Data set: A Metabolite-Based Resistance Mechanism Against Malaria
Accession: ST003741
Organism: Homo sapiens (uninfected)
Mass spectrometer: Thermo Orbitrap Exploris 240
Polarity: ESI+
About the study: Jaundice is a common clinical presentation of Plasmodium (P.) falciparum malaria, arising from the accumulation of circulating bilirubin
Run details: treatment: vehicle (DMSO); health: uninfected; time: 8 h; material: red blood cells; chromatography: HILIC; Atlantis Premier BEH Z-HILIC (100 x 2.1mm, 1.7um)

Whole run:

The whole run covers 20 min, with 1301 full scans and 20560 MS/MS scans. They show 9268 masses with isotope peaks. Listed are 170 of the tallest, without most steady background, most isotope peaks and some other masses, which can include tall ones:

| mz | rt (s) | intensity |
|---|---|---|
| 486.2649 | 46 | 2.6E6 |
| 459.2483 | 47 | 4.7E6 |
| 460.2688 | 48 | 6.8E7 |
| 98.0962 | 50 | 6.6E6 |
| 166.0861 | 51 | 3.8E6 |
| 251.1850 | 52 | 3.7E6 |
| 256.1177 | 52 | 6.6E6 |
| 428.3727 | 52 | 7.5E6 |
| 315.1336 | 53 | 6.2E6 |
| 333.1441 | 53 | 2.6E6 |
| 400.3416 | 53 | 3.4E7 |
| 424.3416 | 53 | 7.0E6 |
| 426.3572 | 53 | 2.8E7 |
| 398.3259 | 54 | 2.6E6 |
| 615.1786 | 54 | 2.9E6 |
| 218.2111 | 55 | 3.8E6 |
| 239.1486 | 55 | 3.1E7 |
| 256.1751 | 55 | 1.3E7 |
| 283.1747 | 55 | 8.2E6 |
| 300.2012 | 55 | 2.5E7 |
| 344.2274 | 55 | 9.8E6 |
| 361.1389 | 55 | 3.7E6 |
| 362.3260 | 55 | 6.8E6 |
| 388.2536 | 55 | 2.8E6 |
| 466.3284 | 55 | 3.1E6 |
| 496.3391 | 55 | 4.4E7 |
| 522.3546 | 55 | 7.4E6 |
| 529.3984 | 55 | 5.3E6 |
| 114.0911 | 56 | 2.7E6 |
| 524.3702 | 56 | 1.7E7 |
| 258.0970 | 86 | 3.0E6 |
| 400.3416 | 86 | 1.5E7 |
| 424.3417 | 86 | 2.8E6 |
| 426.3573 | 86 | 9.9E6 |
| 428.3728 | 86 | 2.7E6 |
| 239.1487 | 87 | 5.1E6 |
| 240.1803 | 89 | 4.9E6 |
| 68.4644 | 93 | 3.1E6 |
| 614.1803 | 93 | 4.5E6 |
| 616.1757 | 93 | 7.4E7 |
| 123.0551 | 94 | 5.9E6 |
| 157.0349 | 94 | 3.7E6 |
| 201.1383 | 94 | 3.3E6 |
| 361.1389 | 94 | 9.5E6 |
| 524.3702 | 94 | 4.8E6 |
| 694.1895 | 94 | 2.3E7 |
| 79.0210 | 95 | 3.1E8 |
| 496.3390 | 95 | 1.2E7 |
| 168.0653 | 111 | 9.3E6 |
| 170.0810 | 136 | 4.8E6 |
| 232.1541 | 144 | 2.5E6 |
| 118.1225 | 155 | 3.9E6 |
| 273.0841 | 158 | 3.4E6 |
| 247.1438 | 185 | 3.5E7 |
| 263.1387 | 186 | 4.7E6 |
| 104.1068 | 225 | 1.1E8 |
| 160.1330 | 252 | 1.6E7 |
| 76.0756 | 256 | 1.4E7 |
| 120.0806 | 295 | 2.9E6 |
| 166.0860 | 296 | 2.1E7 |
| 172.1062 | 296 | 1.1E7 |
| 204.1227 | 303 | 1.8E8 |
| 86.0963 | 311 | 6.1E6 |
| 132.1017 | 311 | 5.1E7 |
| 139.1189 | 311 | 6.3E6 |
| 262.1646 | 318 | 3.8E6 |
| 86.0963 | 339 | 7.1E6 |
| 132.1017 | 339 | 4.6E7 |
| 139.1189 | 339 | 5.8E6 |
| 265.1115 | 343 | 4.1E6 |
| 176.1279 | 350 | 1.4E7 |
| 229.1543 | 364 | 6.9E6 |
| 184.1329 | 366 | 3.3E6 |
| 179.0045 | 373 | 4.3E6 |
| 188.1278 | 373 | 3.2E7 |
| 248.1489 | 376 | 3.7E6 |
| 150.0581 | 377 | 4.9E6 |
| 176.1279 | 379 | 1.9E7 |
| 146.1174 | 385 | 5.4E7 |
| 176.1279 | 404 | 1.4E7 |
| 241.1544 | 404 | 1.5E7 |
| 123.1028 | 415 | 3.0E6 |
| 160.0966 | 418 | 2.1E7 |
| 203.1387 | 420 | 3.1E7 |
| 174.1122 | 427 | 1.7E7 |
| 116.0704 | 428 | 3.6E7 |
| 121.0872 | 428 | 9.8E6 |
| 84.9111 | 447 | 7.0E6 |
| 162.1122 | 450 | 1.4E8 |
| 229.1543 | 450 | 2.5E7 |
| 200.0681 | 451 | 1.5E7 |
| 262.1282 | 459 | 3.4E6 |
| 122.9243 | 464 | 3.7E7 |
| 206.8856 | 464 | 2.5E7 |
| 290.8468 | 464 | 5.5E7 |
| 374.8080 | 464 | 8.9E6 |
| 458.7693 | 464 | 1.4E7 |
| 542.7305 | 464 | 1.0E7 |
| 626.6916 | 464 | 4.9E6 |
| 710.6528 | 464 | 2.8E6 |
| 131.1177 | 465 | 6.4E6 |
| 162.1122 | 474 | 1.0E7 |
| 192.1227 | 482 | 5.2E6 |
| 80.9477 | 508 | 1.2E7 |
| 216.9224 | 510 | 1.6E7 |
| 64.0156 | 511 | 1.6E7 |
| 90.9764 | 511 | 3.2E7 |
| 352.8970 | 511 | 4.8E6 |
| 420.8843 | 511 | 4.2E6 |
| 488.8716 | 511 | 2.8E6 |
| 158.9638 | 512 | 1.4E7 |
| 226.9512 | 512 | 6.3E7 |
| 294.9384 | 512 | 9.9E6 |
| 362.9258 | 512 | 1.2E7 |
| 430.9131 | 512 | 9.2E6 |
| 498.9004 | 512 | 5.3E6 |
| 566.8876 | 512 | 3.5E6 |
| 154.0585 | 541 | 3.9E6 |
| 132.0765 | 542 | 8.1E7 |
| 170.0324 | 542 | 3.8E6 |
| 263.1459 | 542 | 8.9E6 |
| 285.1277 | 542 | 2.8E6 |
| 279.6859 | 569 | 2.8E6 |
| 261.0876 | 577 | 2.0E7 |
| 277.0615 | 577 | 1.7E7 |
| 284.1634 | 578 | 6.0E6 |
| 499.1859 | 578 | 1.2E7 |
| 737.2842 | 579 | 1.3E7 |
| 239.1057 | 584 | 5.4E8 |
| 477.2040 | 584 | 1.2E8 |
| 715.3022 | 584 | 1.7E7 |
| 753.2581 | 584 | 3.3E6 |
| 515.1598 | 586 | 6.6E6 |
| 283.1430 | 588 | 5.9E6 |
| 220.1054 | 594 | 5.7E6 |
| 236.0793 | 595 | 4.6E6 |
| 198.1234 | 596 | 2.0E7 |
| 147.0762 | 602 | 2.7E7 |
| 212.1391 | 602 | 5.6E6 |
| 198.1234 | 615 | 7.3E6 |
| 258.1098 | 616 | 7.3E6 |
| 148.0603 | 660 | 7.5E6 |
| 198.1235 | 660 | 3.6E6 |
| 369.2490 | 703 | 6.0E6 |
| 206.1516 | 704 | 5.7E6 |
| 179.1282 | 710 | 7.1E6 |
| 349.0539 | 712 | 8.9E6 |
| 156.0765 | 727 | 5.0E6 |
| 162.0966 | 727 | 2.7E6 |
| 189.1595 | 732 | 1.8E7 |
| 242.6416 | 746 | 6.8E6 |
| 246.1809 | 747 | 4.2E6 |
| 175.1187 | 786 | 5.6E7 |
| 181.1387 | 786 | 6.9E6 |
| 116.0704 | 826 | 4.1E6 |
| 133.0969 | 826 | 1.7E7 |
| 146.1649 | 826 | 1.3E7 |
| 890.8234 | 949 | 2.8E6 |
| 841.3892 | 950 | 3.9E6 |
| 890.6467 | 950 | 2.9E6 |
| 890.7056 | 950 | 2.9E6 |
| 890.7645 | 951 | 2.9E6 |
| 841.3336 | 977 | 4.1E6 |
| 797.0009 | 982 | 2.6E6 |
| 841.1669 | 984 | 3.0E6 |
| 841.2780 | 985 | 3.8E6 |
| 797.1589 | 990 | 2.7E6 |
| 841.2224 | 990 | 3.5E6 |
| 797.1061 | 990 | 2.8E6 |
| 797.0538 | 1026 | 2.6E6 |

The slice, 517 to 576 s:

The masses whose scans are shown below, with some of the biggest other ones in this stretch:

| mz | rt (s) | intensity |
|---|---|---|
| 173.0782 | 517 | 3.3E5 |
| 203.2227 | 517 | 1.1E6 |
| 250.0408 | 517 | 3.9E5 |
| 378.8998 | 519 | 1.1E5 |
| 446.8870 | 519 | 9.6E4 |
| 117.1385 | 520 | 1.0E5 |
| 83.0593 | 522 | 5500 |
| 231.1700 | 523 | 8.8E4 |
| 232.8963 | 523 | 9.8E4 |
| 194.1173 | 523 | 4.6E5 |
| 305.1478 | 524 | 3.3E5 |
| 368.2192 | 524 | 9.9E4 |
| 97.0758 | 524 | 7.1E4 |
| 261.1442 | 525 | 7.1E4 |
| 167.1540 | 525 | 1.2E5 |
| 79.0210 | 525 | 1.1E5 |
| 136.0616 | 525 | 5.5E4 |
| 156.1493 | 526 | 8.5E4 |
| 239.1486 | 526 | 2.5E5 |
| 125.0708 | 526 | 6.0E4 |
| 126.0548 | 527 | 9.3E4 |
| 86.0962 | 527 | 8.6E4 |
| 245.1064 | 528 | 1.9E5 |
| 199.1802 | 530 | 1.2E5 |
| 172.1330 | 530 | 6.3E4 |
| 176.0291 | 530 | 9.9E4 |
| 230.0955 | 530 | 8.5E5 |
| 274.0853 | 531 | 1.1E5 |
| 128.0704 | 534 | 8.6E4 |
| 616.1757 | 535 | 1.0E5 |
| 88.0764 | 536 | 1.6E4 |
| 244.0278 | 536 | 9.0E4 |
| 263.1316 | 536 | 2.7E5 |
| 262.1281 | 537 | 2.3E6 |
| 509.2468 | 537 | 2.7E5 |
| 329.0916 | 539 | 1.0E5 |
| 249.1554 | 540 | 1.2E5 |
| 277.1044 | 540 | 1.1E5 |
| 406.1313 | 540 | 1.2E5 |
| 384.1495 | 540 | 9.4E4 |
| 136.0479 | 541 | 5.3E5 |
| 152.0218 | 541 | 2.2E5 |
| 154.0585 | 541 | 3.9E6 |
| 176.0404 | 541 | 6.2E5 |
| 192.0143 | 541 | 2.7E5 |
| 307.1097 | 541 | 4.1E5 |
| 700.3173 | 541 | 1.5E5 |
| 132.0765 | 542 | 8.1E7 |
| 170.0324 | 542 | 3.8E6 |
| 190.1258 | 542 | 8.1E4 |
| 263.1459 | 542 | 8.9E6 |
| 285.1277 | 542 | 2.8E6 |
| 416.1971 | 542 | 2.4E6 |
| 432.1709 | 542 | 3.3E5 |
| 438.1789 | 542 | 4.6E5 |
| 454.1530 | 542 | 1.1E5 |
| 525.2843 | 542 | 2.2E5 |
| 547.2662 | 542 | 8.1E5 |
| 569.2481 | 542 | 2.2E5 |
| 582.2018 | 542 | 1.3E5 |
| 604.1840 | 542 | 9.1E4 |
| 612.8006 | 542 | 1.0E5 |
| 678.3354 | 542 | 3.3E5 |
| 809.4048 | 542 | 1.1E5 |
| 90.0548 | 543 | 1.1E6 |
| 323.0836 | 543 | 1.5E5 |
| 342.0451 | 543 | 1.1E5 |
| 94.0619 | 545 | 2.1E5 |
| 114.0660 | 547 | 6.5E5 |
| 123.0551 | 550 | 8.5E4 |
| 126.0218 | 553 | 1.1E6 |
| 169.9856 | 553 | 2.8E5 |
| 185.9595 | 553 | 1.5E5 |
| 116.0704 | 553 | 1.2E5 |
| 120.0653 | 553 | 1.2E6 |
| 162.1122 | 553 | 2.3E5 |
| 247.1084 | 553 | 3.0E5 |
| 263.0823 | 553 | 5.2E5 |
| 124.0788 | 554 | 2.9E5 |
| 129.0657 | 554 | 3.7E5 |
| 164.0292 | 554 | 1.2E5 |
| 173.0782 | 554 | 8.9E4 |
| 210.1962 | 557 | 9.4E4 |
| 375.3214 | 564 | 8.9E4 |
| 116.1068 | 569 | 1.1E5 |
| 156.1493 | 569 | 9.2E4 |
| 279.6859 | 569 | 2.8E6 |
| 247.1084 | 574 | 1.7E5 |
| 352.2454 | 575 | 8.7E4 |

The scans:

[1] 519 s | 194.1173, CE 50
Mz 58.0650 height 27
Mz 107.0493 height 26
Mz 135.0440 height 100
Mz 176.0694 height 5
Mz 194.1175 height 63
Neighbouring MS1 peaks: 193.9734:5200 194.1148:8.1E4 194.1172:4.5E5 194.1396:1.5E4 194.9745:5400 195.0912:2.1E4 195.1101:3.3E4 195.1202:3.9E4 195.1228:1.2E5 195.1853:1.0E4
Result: [M]+ of C11H16NO2; best candidate, uncertain: (4-carboxyphenyl)methyl-trimethylazanium, C[N+](C)(C)Cc1ccc(C(=O)O)cc1.
Peak formulas, by exact mass: 194.1175 = precursor | 135.0440 = C8H7O2+ (C3H9N lost) | 107.0493 = C7H7O+ (C4H9NO lost) | 58.0650 = C3H8N+
Ranked candidates for C11H16NO2 [M]+: (4-carboxyphenyl)methyl-trimethylazanium, C[N+](C)(C)Cc1ccc(C(=O)O)cc1, p=0.58 | (3-carboxyphenyl)methyl-trimethylazanium, C[N+](C)(C)Cc1cccc(C(=O)O)c1, p=0.06 | other, p=0.36

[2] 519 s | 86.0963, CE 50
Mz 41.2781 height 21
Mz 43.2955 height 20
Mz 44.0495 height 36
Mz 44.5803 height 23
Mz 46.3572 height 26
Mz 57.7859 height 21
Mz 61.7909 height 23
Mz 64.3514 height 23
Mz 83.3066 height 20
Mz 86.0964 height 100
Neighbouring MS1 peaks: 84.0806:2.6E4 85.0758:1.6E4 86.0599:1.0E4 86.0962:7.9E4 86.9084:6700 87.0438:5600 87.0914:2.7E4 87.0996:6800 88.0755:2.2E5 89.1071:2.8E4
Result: Composition C5H12N+; not identified further. This scan alone may not settle the call.

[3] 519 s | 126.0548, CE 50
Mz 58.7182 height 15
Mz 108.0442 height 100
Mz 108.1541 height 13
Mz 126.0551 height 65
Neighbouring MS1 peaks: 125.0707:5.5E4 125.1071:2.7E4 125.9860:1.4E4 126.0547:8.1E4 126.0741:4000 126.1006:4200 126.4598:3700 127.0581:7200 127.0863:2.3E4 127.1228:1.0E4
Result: Likely formula C6H7NO2 ([M+H]+, ion C6H8NO2+). This scan alone may not settle the call.
Peak formulas, by exact mass: 126.0551 = precursor | 108.0442 = C6H6NO+ (H2O lost)

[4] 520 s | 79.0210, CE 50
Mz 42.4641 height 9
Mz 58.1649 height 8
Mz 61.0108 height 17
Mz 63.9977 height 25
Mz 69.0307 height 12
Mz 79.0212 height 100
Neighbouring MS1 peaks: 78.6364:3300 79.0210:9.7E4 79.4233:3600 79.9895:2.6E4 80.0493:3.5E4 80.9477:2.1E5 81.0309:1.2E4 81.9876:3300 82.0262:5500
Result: Likely formula C2H6OS ([M+H]+, ion C2H7OS+).
Peak formulas, by exact mass: 79.0212 = precursor | 61.0108 = C2H5S+ (H2O lost)
Ranked candidates for C2H6OS [M+H]+: Dimethyl sulfoxide, C[S+](C)[O-], p=0.37 | 1-sulfanylethanol, CC(O)S, p=0.10 | 2-Mercaptoethanol, OCCS, p=0.09 | other, p=0.44

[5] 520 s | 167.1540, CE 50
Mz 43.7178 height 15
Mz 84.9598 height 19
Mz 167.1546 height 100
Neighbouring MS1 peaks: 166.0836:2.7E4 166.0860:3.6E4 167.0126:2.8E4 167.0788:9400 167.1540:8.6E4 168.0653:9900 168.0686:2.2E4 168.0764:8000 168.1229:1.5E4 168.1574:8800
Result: Best ion formula, uncertain: C10H19N2+. This scan alone may not settle the call.

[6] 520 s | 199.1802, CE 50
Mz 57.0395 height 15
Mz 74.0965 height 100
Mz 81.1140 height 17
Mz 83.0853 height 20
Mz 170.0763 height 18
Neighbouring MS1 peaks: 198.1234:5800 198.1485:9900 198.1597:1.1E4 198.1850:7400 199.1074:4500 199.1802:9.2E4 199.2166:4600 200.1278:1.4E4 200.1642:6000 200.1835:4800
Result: Likely formula C11H22N2O ([M+H]+, ion C11H23N2O+).
Peak formulas, by exact mass: 83.0853 = C6H11+ | 74.0965 = C4H12N+
Ranked candidates for C11H22N2O [M+H]+: 1-butyl-3-cyclohexylurea, CCCCNC(=O)NC1CCCCC1, p=0.28 | 1-cyclohexyl-3-(2-methylpropyl)urea, CC(C)CNC(=O)NC1CCCCC1, p=0.04 | other, p=0.68

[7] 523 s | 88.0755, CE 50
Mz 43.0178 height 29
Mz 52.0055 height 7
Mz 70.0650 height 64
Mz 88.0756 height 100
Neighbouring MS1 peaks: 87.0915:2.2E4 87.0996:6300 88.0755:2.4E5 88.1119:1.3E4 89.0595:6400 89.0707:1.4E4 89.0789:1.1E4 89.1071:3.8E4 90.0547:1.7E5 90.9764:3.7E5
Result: Likely formula C4H9NO ([M+H]+, ion C4H10NO+).
Peak formulas, by exact mass: 88.0756 = precursor | 70.0650 = C4H8N+ (H2O lost) | 43.0178 = C2H3O+ (C2H7N lost)

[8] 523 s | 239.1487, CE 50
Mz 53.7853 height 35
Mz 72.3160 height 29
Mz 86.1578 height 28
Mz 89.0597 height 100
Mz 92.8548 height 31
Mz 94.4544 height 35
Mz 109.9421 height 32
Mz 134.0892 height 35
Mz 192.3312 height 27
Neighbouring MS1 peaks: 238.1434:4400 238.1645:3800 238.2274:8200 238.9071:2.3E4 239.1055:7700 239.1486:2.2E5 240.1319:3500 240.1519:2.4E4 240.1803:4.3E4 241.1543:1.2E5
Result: Likely formula C10H22O6 ([M+H]+, ion C10H23O6+). Some main peaks are unassigned, so the spectrum may be mixed.

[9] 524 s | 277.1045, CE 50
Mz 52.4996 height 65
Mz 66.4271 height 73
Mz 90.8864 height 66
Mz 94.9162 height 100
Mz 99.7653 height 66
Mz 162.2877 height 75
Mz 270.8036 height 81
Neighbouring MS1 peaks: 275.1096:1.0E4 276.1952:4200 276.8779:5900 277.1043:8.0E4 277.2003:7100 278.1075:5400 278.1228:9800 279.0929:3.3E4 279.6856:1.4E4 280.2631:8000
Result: Best ion formula, uncertain: C10H22KO6+. This ion alone may not settle the call. Some main peaks are unassigned, so the spectrum may be mixed.

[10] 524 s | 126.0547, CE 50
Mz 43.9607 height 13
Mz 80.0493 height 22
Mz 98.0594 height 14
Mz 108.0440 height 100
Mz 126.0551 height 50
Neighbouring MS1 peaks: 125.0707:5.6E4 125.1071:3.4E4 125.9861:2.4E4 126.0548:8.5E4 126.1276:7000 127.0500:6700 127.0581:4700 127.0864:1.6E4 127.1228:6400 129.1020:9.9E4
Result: Likely formula C6H7NO2 ([M+H]+, ion C6H8NO2+).
Peak formulas, by exact mass: 126.0551 = precursor | 108.0440 = C6H6NO+ (H2O lost) | 98.0594 = C5H8NO+ (CO lost) | 80.0493 = C5H6N+ (CH2O2 lost)

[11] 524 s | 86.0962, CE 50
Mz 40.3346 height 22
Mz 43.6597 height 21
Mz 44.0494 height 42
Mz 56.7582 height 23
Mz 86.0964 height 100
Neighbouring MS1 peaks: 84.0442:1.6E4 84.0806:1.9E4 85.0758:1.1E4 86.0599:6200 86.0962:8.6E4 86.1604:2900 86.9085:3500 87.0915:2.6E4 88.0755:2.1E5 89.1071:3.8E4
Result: Composition C5H12N+; not identified further. This scan alone may not settle the call.

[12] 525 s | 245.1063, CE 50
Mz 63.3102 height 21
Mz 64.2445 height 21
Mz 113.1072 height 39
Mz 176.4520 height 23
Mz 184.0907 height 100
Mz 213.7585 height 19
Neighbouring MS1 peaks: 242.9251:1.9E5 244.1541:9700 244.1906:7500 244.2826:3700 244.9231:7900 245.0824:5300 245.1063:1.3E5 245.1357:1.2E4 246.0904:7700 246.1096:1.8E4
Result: Composition C9H17N4O2S+; not identified further. This scan alone may not settle the call.
Peak formulas, by exact mass: 184.0907 = C8H14N3S+ (CH3NO2 lost) | 113.1072 = C6H13N2+

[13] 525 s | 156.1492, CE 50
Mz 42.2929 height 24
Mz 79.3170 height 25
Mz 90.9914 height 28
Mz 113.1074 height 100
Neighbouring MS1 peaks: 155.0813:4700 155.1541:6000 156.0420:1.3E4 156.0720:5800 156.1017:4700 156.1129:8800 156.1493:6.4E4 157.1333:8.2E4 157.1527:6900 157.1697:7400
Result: Likely formula C8H17N3 ([M+H]+, ion C8H18N3+). This scan alone may not settle the call.
Peak formulas, by exact mass: 113.1074 = C6H13N2+ (C2H5N lost)

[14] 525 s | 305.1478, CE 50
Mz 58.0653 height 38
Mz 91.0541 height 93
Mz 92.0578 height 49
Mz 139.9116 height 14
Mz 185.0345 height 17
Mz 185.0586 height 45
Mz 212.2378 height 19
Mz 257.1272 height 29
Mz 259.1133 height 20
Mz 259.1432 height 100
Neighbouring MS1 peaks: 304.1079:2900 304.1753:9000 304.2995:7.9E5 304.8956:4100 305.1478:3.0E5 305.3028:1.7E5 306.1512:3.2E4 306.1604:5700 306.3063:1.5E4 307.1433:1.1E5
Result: Precursor loses CH2O2 to 259.1432. Low-mass fragments fit 91.0541 C7H7+, 58.0653 C3H8N+. Often a marker: 91.0541 (benzyl or tropylium); isomers are possible.

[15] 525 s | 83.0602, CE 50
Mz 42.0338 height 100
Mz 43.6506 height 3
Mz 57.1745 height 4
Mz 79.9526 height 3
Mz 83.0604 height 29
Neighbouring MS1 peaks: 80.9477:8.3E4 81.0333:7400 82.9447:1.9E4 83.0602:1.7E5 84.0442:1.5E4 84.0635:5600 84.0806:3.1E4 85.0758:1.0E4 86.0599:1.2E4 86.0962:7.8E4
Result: Composition C4H7N2+; not identified further. This scan alone may not settle the call.
Peak formulas, by exact mass: 83.0604 = precursor | 42.0338 = C2H4N+ (C2H3N lost)

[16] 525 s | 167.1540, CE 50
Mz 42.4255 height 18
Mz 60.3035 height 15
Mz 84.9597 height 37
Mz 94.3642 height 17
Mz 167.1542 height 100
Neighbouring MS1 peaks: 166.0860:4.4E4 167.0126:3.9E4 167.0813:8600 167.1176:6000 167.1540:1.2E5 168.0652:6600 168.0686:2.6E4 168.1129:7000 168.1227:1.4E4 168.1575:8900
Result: Composition C10H19N2+; not identified further. This scan alone may not settle the call.

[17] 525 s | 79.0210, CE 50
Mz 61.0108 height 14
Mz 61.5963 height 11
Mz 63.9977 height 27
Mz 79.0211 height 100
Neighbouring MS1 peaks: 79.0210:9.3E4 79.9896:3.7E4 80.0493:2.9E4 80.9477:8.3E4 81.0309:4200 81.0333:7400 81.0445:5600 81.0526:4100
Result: C2H6OS, seen as [M+H]+; assigned to Dimethyl sulfoxide, C[S+](C)[O-].
Peak formulas, by exact mass: 79.0211 = precursor | 61.0108 = C2H5S+ (H2O lost)
Ranked candidates for C2H6OS [M+H]+: Dimethyl sulfoxide, C[S+](C)[O-], p=0.90 | other, p=0.10

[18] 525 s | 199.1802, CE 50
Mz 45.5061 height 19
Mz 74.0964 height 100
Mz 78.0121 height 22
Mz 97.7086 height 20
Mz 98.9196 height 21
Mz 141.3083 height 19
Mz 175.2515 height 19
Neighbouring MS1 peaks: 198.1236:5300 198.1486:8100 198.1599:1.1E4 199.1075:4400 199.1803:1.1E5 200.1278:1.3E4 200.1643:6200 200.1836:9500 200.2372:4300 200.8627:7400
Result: Likely formula C11H22N2O ([M+H]+, ion C11H23N2O+). Some main peaks are unassigned, so the spectrum may be mixed.

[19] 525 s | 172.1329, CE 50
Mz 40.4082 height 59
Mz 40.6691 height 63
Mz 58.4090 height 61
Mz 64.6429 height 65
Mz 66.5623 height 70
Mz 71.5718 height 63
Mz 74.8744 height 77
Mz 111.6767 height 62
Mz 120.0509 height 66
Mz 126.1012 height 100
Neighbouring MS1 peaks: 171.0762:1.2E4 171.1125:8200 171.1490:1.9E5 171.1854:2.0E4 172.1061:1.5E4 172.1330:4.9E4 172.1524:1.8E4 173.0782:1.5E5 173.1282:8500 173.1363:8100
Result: Composition C9H18NO2+; not identified further. Some main peaks are unassigned, so the spectrum may be mixed. The spectrum may be mixed.

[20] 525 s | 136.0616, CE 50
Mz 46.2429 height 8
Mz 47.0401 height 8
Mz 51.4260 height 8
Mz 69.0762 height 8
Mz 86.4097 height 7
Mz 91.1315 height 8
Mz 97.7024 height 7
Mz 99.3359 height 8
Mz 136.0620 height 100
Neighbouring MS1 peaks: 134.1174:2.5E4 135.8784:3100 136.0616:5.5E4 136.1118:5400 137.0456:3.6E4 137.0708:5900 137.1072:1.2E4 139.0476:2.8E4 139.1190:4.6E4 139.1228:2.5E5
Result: Best ion formula, uncertain: C5H6N5+. This scan alone may not settle the call.

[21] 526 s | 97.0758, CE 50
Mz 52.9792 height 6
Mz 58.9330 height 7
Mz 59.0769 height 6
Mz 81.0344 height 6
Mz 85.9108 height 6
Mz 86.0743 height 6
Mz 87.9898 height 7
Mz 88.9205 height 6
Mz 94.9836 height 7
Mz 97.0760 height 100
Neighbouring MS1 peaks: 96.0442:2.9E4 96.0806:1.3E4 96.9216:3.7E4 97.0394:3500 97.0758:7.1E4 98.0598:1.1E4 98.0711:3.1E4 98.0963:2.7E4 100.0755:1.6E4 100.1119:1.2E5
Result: Composition C5H9N2+; not identified further. This scan alone may not settle the call.

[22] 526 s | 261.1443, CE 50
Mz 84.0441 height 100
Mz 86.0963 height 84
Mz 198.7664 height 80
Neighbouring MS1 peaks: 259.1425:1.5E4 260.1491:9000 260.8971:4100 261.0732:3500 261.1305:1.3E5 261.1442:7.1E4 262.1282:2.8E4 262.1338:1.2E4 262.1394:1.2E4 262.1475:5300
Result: Best ion formula, uncertain: C11H21N2O5+. Class: Carboxylic acids and derivatives. The spectrum may be mixed.
Peak formulas, by exact mass: 86.0963 = C5H12N+ | 84.0441 = C4H6NO+
Ranked candidates for C11H20N2O5 [M+H]+: gamma-Glu-Ile, CCC(C)C(NC(=O)CCC(N)C(=O)O)C(=O)O, p=0.28 | 2-[[(4S)-4-amino-4-carboxybutanoyl]amino]hexanoic acid, CCCCC(NC(=O)CCC(N)C(=O)O)C(=O)O, p=0.08 | Glu-Leu, CC(C)CC(NC(=O)C(N)CCC(=O)O)C(=O)O, p=0.07 | gamma-Glutamylleucine, CC(C)CC(NC(=O)CCC(N)C(=O)O)C(=O)O, p=0.03 | other, p=0.54

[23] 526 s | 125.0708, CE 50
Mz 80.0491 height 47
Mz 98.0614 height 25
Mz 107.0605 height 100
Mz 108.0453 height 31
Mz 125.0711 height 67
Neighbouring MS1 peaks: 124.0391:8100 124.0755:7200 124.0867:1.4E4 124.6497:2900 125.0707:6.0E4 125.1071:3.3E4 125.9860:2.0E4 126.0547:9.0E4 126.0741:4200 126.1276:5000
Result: [M+H]+ of C6H8N2O; best candidate, uncertain: 2,4-diaminophenol, Nc1ccc(O)c(N)c1. Class: Phenols.
Peak formulas, by exact mass: 125.0711 = precursor | 107.0605 = C6H7N2+ (H2O lost) | 80.0491 = C5H6N+ (CH3NO lost)
Ranked candidates for C6H8N2O [M+H]+: 2,4-diaminophenol, Nc1ccc(O)c(N)c1, p=0.65 | amino(pyridin-2-yl)methanol, NC(O)c1ccccn1, p=0.05 | other, p=0.30

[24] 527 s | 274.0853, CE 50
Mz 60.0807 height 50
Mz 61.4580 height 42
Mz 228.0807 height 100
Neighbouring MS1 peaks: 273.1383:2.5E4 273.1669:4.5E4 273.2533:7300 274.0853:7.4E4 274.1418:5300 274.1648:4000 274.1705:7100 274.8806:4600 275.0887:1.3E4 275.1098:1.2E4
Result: Best ion formula, uncertain: C10H16N3O4S+. This scan alone may not settle the call.
Peak formulas, by exact mass: 228.0807 = C9H14N3O2S+ (CH2O2 lost) | 60.0807 = C3H10N+

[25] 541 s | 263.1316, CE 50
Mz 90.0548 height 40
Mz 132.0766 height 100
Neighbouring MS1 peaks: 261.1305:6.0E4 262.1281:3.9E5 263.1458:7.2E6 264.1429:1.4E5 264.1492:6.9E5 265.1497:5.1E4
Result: Composition C11H20NO6+; not identified further. What was isolated is the M+1 isotope of that ion. The spectrum may be mixed.

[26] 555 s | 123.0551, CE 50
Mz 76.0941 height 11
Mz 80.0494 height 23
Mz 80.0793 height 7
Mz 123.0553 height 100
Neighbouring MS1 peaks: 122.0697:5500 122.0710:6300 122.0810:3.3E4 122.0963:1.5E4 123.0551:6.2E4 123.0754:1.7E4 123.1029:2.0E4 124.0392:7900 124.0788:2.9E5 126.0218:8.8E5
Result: Likely formula C6H6N2O ([M+H]+, ion C6H7N2O+).
Peak formulas, by exact mass: 123.0553 = precursor | 80.0494 = C5H6N+ (HNCO lost)
Ranked candidates for C6H6N2O [M+H]+: Nicotinamide, NC(=O)c1cccnc1, p=0.43 | Isonicotinamide, NC(=O)c1ccncc1, p=0.11 | 4H-pyrrolo[1,2-e][1,2,5]oxadiazine, C1=NOc2cccn2C1, p=0.06 | other, p=0.40

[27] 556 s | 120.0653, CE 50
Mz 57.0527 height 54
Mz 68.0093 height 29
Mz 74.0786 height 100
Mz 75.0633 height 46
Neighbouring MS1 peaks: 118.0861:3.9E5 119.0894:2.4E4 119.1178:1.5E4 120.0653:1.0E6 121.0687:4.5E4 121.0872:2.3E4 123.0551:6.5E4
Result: Best ion formula, uncertain: C4H10NO3+. Some main peaks are unassigned, so the spectrum may be mixed.

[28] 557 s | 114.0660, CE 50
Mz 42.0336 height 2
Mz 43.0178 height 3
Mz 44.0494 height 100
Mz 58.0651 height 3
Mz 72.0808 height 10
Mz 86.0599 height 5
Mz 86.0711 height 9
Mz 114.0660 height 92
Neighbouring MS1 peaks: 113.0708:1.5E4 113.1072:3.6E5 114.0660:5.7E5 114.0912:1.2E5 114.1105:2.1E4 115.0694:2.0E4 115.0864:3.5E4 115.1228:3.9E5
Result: Likely Creatinine, CN1CC(=O)NC1=N (C4H7N3O, [M+H]+). Class: Carboxylic acids and derivatives.
Peak formulas, by exact mass: 114.0660 = precursor | 86.0711 = C3H8N3+ (CO lost) | 44.0494 = C2H6N+ (C2H2N2O lost)
Ranked candidates for C4H7N3O [M+H]+: Creatinine, CN1CC(=O)NC1=N, p=0.87 | other, p=0.13

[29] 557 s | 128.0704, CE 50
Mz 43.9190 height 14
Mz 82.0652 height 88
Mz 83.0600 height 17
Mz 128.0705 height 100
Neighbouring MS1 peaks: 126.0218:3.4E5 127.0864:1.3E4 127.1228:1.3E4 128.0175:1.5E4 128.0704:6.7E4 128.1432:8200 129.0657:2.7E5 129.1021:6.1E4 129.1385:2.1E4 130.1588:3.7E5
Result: Likely formula C6H9NO2 ([M+H]+, ion C6H10NO2+). Class: Carboxylic acids and derivatives.
Peak formulas, by exact mass: 128.0705 = precursor | 82.0652 = C5H8N+ (CH2O2 lost)
Ranked candidates for C6H9NO2 [M+H]+: 2,3,4,5-tetrahydropyridine-2-carboxylic acid, O=C(O)C1CCCC=N1, p=0.13 | 4-Methylene-proline, C=C1CNC(C(=O)O)C1, p=0.05 | other, p=0.82

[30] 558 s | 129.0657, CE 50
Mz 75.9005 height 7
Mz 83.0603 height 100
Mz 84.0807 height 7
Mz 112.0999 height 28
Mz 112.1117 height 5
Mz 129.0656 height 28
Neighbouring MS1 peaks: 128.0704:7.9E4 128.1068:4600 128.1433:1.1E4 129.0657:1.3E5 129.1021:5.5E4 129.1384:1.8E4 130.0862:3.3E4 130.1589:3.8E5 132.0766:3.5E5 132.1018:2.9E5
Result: Likely formula C5H8N2O2 ([M+H]+, ion C5H9N2O2+). Class: Carboxylic acids and derivatives.
Peak formulas, by exact mass: 129.0656 = precursor | 83.0603 = C4H7N2+ (CH2O2 lost)

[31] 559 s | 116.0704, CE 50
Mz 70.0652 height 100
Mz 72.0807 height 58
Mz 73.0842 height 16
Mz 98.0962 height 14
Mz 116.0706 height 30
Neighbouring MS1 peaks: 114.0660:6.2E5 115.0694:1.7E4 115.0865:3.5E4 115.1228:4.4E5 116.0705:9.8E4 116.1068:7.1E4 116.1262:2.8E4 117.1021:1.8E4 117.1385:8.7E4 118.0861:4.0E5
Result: [M+H]+ of C5H9NO2; probably Proline, O=C(O)C1CCCN1 or a near isomer. Class: Carboxylic acids and derivatives. The spectrum may be mixed.
Peak formulas, by exact mass: 116.0706 = precursor | 72.0807 = C4H10N+ (CO2 lost) | 70.0652 = C4H8N+ (CH2O2 lost)
Ranked candidates for C5H9NO2 [M+H]+: Proline, O=C(O)C1CCCN1, p=0.47 | other, p=0.53

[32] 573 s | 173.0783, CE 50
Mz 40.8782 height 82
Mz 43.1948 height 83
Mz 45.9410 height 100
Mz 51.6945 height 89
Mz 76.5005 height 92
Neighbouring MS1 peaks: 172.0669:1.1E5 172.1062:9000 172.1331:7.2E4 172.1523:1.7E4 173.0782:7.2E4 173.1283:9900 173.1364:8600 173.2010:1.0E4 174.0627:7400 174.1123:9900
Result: Composition C6H14NaO4+; not identified further. This ion alone may not settle the call. Some main peaks are unassigned, so the spectrum may be mixed.

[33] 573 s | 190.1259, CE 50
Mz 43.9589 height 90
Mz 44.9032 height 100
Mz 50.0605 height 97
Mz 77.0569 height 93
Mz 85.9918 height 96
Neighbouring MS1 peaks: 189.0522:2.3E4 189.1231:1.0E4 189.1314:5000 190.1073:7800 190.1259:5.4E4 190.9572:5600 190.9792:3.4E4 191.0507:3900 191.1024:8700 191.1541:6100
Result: Best ion formula, uncertain: C9H20NOS+. Some main peaks are unassigned, so the spectrum may be mixed.

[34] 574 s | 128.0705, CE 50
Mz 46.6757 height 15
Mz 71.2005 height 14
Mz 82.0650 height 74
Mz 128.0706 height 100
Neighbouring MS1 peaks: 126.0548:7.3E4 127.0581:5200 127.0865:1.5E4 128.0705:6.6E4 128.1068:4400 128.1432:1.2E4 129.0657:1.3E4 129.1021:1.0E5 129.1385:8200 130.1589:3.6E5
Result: Likely formula C6H9NO2 ([M+H]+, ion C6H10NO2+). This scan alone may not settle the call.
Peak formulas, by exact mass: 128.0706 = precursor | 82.0650 = C5H8N+ (CH2O2 lost)
Ranked candidates for C6H9NO2 [M+H]+: 4-Methylene-proline, C=C1CNC(C(=O)O)C1, p=0.08 | 2,3,4,5-tetrahydropyridine-2-carboxylic acid, O=C(O)C1CCCC=N1, p=0.04 | other, p=0.88

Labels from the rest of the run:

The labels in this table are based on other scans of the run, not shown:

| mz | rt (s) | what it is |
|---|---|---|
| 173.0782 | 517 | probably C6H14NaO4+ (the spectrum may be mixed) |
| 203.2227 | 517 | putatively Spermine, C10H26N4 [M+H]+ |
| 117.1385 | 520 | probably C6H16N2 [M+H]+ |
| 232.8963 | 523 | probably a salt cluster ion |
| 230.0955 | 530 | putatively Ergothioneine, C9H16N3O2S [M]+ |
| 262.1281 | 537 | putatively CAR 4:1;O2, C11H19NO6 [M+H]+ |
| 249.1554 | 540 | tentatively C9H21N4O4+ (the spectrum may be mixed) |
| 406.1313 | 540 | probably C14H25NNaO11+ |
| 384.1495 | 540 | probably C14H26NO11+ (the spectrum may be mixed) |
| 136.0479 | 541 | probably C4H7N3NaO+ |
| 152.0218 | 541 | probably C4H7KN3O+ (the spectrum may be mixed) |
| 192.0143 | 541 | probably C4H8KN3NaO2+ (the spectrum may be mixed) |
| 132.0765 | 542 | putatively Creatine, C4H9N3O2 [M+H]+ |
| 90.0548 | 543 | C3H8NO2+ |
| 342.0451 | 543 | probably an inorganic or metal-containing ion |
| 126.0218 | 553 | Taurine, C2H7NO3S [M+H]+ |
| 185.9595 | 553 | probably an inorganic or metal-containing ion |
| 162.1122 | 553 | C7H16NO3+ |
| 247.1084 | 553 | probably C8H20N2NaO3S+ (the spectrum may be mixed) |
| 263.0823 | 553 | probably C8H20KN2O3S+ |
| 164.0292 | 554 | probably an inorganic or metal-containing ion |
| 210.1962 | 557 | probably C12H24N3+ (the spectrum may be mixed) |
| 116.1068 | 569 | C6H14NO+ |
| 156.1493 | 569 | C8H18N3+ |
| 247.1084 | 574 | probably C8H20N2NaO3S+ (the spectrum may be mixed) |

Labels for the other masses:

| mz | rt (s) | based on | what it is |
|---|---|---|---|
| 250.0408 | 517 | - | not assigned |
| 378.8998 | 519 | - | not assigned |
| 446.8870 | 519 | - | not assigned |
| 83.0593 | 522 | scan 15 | probably C4H7N2+ |
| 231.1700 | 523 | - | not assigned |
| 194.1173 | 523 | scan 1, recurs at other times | tentatively (4-carboxyphenyl)methyl-trimethylazanium, C11H16NO2 [M]+, usually a lab contaminant (perhaps background, or a peak's tail) |
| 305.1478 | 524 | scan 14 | not assigned |
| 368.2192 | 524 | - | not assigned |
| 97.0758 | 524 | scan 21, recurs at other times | probably C5H9N2+ (perhaps background, or a peak's tail) |
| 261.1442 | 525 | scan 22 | tentatively C11H21N2O5+ (the spectrum may be mixed) |
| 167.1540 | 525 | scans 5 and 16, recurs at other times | tentatively C10H19N2+ (perhaps background, or a peak's tail) |
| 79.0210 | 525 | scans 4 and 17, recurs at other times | Dimethyl sulfoxide, C2H6OS [M+H]+, usually a lab contaminant (perhaps background, or a peak's tail) |
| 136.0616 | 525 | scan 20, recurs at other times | tentatively C5H6N5+ (perhaps background, or a peak's tail) |
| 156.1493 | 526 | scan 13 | probably C8H17N3 [M+H]+ |
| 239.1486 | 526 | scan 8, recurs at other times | probably C10H22O6 [M+H]+ (the spectrum may be mixed) (perhaps background, or a peak's tail) |
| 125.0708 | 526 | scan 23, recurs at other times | tentatively 2,4-diaminophenol, C6H8N2O [M+H]+ (perhaps background, or a peak's tail) |
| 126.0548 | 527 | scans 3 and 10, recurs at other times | probably C6H7NO2 [M+H]+ (perhaps background, or a peak's tail) |
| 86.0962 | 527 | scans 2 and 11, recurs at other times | probably C5H12N+ (perhaps background, or a peak's tail) |
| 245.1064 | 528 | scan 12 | probably C9H17N4O2S+ |
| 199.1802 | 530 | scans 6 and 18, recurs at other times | probably C11H22N2O [M+H]+ (perhaps background, or a peak's tail) |
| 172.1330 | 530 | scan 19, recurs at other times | probably C9H18NO2+ (the spectrum may be mixed) (perhaps background, or a peak's tail) |
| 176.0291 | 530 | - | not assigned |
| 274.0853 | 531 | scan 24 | tentatively C10H16N3O4S+ |
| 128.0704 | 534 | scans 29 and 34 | probably C6H9NO2 [M+H]+ |
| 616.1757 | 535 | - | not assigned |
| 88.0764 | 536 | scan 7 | probably C4H9NO [M+H]+ |
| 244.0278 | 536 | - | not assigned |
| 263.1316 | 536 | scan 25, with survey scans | probably an isotope peak of 262.1281 |
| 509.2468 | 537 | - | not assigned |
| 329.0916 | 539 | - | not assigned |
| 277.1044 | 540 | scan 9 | tentatively C10H22KO6+ (the spectrum may be mixed) |
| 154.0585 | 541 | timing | probably [M+Na]+ of the molecule that gives 132.0765 (putatively Creatine) |
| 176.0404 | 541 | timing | probably [M+2Na-H]+ of the molecule that gives 132.0765 (putatively Creatine) |
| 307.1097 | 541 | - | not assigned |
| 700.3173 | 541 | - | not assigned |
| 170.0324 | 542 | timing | probably [M+K]+ of the molecule that gives 132.0765 (putatively Creatine) |
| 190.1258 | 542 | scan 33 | tentatively C9H20NOS+ (the spectrum may be mixed) |
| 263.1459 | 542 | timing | probably [2M+H]+ of the molecule that gives 132.0765 (putatively Creatine) |
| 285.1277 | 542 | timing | probably [2M+Na]+ of the molecule that gives 132.0765 (putatively Creatine) |
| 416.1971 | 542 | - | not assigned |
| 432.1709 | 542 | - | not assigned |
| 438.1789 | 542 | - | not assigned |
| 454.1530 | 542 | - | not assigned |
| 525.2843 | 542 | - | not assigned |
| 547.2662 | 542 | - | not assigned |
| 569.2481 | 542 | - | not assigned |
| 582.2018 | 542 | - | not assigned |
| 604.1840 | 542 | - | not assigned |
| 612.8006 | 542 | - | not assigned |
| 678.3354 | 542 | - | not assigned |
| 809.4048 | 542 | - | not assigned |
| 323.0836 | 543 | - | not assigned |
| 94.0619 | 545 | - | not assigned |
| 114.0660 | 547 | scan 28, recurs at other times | likely Creatinine, C4H7N3O [M+H]+ (perhaps background, or a peak's tail) |
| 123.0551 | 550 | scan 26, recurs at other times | probably C6H6N2O [M+H]+ (perhaps background, or a peak's tail) |
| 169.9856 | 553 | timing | probably [M+2Na-H]+ of the molecule that gives 126.0218 (Taurine) |
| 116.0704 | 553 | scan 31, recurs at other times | likely Proline or an isomer, C5H9NO2 [M+H]+ (the spectrum may be mixed) (perhaps background, or a peak's tail) |
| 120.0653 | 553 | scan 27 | tentatively C4H10NO3+ (the spectrum may be mixed) |
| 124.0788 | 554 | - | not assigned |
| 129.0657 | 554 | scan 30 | probably C5H8N2O2 [M+H]+ |
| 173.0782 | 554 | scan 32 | probably C6H14NaO4+ (the spectrum may be mixed) |
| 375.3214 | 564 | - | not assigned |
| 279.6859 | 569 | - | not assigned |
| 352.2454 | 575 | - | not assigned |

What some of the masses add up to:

- At 542 s, 6 masses probably come from one molecule, putatively Creatine (C4H9N3O2): 132.0765 [M+H]+, 154.0585 [M+Na]+, 170.0324 [M+K]+, 176.0404 [M+2Na-H]+, 263.1459 [2M+H]+ and 285.1277 [2M+Na]+.
- At 553 s, 2 masses probably come from one molecule, Taurine (C2H7NO3S): 126.0218 [M+H]+ and 169.9856 [M+2Na-H]+.